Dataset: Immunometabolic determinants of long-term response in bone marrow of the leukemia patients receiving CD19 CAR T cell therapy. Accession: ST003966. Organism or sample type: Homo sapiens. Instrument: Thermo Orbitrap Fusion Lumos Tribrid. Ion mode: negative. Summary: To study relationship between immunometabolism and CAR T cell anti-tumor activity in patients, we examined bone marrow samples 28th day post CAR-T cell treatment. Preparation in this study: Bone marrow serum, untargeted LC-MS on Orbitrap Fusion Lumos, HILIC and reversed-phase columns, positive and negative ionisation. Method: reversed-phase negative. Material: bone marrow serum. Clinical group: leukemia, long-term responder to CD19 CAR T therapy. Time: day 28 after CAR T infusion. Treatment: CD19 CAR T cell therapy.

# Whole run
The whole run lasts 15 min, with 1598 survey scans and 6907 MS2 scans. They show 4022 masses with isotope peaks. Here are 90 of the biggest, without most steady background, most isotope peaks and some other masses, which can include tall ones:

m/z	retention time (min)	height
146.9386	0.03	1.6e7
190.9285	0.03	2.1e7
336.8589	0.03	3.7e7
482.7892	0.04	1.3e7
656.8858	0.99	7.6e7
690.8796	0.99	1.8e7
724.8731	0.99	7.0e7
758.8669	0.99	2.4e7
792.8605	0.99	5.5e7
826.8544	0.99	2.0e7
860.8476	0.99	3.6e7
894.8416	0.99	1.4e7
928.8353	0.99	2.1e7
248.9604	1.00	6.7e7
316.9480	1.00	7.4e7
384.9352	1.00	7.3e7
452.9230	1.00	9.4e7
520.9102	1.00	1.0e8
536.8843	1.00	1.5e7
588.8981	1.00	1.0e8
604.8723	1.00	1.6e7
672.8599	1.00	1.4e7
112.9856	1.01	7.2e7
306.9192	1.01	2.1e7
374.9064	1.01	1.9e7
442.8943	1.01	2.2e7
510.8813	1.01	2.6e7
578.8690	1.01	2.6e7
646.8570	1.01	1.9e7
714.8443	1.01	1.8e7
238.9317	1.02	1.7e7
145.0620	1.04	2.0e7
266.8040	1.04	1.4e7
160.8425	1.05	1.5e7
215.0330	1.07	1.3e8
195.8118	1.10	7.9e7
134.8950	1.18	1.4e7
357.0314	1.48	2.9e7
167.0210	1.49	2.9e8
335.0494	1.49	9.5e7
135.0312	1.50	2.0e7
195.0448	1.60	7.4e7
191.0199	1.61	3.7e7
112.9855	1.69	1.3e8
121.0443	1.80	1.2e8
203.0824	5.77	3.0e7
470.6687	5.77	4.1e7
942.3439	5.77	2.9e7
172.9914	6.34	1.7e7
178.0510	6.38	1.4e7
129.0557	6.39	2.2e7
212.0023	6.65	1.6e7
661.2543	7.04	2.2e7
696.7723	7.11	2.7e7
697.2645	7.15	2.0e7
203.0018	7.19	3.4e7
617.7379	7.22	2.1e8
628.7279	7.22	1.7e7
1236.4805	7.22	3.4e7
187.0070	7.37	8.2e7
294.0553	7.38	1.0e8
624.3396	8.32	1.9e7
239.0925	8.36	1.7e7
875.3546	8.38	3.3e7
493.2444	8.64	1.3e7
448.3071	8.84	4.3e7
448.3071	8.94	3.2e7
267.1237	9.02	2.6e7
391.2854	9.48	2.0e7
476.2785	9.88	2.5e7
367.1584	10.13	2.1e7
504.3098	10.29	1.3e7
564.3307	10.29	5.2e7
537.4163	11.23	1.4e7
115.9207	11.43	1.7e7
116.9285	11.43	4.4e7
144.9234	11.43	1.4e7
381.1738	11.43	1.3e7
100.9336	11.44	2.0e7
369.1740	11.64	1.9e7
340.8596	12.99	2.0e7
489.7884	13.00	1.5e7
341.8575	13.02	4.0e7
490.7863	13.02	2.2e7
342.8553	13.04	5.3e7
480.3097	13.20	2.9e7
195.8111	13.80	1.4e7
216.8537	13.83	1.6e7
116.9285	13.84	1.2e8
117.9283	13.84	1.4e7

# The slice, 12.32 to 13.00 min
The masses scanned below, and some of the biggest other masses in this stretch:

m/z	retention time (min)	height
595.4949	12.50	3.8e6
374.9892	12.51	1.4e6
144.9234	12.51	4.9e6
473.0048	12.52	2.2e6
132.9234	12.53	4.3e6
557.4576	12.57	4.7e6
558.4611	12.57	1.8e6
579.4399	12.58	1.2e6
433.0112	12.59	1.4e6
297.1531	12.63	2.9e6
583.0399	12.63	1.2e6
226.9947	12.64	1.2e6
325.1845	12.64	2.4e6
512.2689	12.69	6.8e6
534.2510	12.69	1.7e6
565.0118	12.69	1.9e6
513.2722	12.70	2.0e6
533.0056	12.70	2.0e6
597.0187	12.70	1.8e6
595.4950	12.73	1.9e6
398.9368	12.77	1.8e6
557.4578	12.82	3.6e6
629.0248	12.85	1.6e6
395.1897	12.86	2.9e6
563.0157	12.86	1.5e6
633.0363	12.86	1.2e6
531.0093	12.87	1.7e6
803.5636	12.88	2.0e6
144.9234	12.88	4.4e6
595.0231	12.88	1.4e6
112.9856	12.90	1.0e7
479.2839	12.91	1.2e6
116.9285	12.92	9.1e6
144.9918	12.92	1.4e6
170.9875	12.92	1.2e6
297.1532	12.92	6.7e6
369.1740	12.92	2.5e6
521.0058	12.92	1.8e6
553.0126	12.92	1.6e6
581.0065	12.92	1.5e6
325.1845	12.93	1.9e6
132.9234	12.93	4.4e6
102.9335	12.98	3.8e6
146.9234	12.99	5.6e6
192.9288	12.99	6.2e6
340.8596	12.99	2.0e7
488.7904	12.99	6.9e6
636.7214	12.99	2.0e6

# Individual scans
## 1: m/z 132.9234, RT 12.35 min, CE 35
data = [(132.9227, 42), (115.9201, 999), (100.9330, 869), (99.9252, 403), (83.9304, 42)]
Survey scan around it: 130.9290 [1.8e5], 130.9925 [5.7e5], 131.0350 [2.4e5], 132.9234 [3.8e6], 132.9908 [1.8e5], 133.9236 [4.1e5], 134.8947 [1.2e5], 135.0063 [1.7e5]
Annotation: Reads as inorganic or metal-containing ion. (p = 0.80)

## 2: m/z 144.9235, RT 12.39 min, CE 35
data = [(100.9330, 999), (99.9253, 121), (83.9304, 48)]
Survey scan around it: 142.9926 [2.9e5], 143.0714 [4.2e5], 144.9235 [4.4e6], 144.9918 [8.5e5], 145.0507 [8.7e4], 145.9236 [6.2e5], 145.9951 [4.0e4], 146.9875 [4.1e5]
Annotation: Reads as inorganic or metal-containing ion. (p = 0.80)

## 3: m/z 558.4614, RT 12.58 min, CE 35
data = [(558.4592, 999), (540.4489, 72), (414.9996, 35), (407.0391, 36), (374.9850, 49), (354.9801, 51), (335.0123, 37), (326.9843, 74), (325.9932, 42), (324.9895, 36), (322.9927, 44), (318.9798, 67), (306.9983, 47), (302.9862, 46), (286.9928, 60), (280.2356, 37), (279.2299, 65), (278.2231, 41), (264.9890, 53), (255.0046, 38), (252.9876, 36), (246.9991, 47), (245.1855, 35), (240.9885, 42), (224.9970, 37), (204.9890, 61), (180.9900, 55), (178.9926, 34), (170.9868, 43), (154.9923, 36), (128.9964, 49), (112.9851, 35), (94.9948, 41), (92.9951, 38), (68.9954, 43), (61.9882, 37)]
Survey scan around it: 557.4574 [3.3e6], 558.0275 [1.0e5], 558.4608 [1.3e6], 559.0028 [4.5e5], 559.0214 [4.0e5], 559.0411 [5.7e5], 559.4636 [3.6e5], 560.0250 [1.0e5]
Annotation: Ion formula C36H61O4-; adduct and structure open. The selected precursor is its M+1 isotope peak. The spectrum may be mixed.

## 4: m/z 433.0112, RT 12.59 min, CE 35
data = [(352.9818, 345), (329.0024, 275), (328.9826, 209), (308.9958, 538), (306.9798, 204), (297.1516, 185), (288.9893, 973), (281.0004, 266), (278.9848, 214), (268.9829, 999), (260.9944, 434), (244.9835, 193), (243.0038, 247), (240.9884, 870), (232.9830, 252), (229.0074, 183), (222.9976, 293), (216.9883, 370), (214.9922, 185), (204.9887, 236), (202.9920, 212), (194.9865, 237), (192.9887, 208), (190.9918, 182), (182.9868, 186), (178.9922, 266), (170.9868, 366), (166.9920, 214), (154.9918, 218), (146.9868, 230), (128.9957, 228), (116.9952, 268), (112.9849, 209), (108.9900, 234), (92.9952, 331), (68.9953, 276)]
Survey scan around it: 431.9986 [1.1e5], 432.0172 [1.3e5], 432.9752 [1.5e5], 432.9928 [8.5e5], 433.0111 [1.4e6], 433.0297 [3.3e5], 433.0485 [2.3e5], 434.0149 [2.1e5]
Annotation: Reads as metal adduct ion. (p = 0.56) The spectrum may be mixed.

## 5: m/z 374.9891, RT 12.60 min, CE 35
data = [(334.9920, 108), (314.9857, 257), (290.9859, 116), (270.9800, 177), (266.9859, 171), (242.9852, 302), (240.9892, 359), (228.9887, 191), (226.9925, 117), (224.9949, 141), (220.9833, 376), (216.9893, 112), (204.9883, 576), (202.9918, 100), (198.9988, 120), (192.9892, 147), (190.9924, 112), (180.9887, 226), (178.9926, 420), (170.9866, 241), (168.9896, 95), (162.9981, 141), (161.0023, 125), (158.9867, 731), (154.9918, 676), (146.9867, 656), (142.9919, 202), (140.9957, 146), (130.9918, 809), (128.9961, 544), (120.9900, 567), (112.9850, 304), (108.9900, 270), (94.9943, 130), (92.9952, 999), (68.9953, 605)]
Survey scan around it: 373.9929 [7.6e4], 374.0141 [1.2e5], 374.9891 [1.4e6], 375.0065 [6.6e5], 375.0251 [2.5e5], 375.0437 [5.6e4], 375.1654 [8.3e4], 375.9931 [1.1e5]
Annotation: Not annotated.

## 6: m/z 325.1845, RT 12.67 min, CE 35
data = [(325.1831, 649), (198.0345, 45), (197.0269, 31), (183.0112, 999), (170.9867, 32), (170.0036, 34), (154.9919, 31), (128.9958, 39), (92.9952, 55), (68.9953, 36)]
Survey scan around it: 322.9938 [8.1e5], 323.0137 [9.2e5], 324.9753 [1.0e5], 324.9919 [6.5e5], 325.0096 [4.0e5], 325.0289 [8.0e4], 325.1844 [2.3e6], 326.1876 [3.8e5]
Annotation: Likely formula C18H30O3S ([M-H]-, ion C18H29O3S-). A better scan would help confirm this. (p = 0.87).
Fragment ions: 183.0112 = C8H7O3S-; 325.1831 = C18H29O3S- precursor

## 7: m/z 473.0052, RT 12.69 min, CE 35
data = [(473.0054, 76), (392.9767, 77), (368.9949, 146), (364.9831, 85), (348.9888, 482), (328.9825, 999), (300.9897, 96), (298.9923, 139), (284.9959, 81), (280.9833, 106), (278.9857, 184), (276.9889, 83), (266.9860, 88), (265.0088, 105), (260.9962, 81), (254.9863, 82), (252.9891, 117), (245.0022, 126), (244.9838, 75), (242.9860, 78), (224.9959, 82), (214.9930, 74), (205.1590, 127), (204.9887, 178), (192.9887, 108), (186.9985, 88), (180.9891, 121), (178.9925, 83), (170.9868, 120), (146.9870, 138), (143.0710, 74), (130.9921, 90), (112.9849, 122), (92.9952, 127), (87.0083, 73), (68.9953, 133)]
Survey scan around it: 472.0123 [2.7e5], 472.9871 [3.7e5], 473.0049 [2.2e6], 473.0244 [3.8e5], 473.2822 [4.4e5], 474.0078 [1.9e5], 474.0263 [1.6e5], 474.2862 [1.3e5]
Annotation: Not annotated.

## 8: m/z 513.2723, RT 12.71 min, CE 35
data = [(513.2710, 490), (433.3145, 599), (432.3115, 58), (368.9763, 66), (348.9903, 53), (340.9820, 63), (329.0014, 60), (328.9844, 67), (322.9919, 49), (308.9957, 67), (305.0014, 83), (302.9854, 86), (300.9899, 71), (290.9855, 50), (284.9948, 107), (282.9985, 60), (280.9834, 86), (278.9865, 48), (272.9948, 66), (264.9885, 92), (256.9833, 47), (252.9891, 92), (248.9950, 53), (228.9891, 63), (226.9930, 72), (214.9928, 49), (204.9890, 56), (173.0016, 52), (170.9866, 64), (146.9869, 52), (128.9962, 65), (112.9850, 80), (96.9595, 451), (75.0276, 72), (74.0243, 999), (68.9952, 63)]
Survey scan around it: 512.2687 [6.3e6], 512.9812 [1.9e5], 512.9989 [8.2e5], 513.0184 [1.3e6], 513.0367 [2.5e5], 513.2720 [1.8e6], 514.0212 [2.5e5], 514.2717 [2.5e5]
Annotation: Likely Sulfoglycolithocholic acid, CC(CCC(=O)NCC(=O)O)C1CCC2C3CCC4CC(OS(=O)(=O)O)CCC4(C)C3CCC12C (C26H43NO7S, [M-H]-). The selected precursor is its M+1 isotope peak. (p = 0.90) The spectrum may be mixed.

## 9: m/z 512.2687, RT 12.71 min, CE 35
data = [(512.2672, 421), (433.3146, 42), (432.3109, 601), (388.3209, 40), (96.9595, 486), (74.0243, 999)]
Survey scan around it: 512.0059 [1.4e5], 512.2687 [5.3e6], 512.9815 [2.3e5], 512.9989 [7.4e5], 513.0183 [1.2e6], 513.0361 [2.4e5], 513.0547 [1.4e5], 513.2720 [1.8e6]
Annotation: Likely Sulfoglycolithocholic acid, CC(CCC(=O)NCC(=O)O)C1CCC2C3CCC4CC(OS(=O)(=O)O)CCC4(C)C3CCC12C (C26H43NO7S, [M-H]-). (p = 0.76).
Fragment ions: 74.0243 = C2H4NO2- glycinate; 96.9595 = HO4S- hydrogen sulfate; 388.3209 = C25H42NO2-; 512.2672 = C26H42NO7S- precursor
Structure candidates for C26H43NO7S [M-H]-, most likely first: Sulfoglycolithocholic acid, CC(CCC(=O)NCC(=O)O)C1CCC2C3CCC4CC(OS(=O)(=O)O)CCC4(C)C3CCC12C: 0.76; other: 0.24

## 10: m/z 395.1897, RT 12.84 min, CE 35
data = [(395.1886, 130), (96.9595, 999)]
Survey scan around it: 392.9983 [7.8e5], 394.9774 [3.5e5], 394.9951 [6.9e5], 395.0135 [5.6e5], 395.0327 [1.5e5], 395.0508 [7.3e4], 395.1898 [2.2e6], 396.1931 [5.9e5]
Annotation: Likely pregnenolone sulfate, CC(=O)C1CCC2C3CC=C4CC(OS(=O)(=O)O)CCC4(C)C3CCC12C (C21H32O5S, [M-H]-). (p = 0.75). Class: Steroids and steroid derivatives.
Fragment ions: 96.9595 = HO4S- hydrogen sulfate; 395.1886 = C21H31O5S- precursor
Structure candidates for C21H32O5S [M-H]-, most likely first: pregnenolone sulfate, CC(=O)C1CCC2C3CC=C4CC(OS(=O)(=O)O)CCC4(C)C3CCC12C: 0.75; other: 0.25

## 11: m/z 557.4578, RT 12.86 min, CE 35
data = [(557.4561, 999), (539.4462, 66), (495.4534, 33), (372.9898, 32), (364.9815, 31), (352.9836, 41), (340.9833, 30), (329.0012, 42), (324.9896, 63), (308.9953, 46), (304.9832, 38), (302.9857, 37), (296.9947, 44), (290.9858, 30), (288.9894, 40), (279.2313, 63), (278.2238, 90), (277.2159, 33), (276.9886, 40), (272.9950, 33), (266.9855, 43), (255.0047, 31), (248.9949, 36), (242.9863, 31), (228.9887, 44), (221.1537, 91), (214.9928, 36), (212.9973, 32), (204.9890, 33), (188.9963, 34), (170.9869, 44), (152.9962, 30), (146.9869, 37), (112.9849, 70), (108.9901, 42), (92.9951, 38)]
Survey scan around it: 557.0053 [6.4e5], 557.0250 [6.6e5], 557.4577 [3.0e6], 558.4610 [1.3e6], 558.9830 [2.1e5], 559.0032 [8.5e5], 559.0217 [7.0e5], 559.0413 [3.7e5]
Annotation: Best ion formula, uncertain: C36H61O4-.

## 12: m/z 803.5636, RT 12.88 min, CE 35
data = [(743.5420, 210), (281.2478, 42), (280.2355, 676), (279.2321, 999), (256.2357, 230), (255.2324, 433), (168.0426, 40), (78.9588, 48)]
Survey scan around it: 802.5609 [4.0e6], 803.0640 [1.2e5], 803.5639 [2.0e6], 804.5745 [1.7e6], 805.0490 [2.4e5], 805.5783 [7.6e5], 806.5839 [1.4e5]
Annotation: Tentatively the lipid PC 34:2 (C42H80NO8P, [M+HCOO]-). The selected precursor is its M+1 isotope peak. (p = 0.52)

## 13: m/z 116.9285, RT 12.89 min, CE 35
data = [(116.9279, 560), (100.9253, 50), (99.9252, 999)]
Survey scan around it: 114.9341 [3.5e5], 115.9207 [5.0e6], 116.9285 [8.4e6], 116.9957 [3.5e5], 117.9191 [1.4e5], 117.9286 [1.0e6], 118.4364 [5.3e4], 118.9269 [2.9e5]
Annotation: Reads as inorganic or metal-containing ion. A better scan would help confirm this. (p = 0.78)

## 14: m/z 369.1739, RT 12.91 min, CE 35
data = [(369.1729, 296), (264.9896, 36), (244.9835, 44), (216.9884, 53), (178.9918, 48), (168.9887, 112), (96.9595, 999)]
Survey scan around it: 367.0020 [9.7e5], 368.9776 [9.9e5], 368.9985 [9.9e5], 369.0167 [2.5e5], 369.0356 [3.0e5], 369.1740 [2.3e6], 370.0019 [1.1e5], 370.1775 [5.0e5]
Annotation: [M-H]- of C19H30O5S; a weak lead is epiandrosterone sulfate, CC12CCC3C(CCC4CC(OS(=O)(=O)O)CCC43C)C1CCC2=O or something close to it. (p = 0.58) The spectrum may be mixed.
Fragment ions: 96.9595 = HO4S-; 369.1729 = C19H29O5S- precursor
Structure candidates for C19H30O5S [M-H]-, most likely first: epiandrosterone sulfate, CC12CCC3C(CCC4CC(OS(=O)(=O)O)CCC43C)C1CCC2=O: 0.32; 4-androsten-3beta,17beta-diol 17-sulfate, CC12CCC(O)C=C1CCC1C2CCC2(C)C(OS(=O)(=O)O)CCC12: 0.07; CC12CCCCC1=CCC1C2CCC2(C(O)OS(=O)(=O)O)CCCC12: 0.05; other: 0.56

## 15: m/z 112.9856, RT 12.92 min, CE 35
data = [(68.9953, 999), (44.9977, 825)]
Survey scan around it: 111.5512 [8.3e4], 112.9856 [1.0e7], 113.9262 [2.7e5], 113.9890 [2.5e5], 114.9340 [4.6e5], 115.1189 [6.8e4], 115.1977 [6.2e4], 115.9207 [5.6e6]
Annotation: Likely Trifluoroacetic acid, O=C(O)C(F)(F)F (C2HF3O2, [M-H]-). (p = 0.81).
Fragment ions: 68.9953 = CF3- (loss of CO2)
Structure candidates for C2HF3O2 [M-H]-, most likely first: Trifluoroacetic acid, O=C(O)C(F)(F)F: 0.81; other: 0.19

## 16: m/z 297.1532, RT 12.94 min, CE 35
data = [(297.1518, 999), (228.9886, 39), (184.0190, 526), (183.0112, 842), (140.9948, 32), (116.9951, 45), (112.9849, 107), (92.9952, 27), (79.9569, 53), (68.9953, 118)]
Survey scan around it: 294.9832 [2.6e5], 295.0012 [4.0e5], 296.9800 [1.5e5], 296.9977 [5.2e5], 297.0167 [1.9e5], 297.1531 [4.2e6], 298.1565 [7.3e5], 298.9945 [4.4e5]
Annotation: Likely formula C16H26O3S ([M-H]-, ion C16H25O3S-). (p = 0.99). Class: Benzene and substituted derivatives.
Fragment ions: 183.0112 = C8H7O3S-; 184.0190 = C8H8O3S-•; 297.1518 = C16H25O3S- precursor
Structure candidates for C16H26O3S [M-H]-, most likely first: 4-decan-2-ylbenzenesulfonic acid, CCCCCCCCC(C)c1ccc(S(=O)(=O)O)cc1: 0.06; 4-decan-3-ylbenzenesulfonic acid, CCCCCCCC(CC)c1ccc(S(=O)(=O)O)cc1: 0.04; other: 0.90

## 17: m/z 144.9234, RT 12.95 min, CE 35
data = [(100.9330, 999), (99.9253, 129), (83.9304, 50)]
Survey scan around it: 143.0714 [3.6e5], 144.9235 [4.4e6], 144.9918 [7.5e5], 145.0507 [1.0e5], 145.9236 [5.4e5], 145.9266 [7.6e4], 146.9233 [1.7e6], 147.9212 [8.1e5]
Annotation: Reads as inorganic or metal-containing ion. (p = 0.80)

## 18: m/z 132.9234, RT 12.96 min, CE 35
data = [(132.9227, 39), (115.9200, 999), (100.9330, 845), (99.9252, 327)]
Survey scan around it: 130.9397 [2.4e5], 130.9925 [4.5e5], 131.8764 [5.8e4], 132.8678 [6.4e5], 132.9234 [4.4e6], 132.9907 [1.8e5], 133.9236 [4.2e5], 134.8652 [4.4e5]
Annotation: Reads as inorganic or metal-containing ion. (p = 0.80)

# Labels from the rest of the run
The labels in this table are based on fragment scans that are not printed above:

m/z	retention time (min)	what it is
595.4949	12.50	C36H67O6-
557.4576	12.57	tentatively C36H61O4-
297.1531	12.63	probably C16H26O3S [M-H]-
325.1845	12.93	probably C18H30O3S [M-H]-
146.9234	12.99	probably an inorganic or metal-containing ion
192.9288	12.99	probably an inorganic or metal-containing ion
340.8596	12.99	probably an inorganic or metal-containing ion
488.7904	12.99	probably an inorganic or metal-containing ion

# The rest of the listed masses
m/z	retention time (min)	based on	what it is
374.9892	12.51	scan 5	not assigned
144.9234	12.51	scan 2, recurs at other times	probably an inorganic or metal-containing ion (perhaps background, or a peak's tail)
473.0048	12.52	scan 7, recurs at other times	not assigned (perhaps background, or a peak's tail)
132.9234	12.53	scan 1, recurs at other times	probably an inorganic or metal-containing ion (perhaps background, or a peak's tail)
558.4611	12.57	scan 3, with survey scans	probably an isotope peak of 557.4576
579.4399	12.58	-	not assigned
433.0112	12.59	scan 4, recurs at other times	probably a metal adduct ion (perhaps background, or a peak's tail)
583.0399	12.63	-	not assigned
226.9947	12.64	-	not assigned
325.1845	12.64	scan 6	probably C18H30O3S [M-H]-
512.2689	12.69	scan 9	likely Sulfoglycolithocholic acid, C26H43NO7S [M-H]-
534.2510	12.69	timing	probably [M+Na-2H]- of the molecule that gives 512.2689 (likely Sulfoglycolithocholic acid)
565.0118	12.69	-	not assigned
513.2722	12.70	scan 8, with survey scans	probably an isotope peak of 512.2689
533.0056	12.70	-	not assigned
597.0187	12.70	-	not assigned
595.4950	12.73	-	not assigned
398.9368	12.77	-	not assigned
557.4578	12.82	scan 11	tentatively C36H61O4-
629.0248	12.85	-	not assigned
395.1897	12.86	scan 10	likely pregnenolone sulfate, C21H32O5S [M-H]-
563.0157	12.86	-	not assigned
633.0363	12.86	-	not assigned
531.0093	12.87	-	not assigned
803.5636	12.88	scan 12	perhaps an isotope peak of C43H81NO10P-
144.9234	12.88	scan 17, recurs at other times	probably an inorganic or metal-containing ion (perhaps background, or a peak's tail)
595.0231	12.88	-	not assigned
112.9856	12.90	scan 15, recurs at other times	likely Trifluoroacetic acid, C2HF3O2 [M-H]-, usually a lab contaminant (perhaps background, or a peak's tail)
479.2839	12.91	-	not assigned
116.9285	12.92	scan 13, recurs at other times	probably an inorganic or metal-containing ion (perhaps background, or a peak's tail)
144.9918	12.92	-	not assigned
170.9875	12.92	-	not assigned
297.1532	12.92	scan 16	probably C16H26O3S [M-H]-
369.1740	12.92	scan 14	tentatively epiandrosterone sulfate or an isomer, C19H30O5S [M-H]- (the spectrum may be mixed)
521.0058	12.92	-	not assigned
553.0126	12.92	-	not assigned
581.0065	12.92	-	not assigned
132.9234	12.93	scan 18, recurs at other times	probably an inorganic or metal-containing ion (perhaps background, or a peak's tail)
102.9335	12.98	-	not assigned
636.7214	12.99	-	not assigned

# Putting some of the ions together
- At 12.69 min, 2 masses probably come from one molecule, likely Sulfoglycolithocholic acid (C26H43NO7S): 512.2689 [M-H]- and 534.2510 [M+Na-2H]-.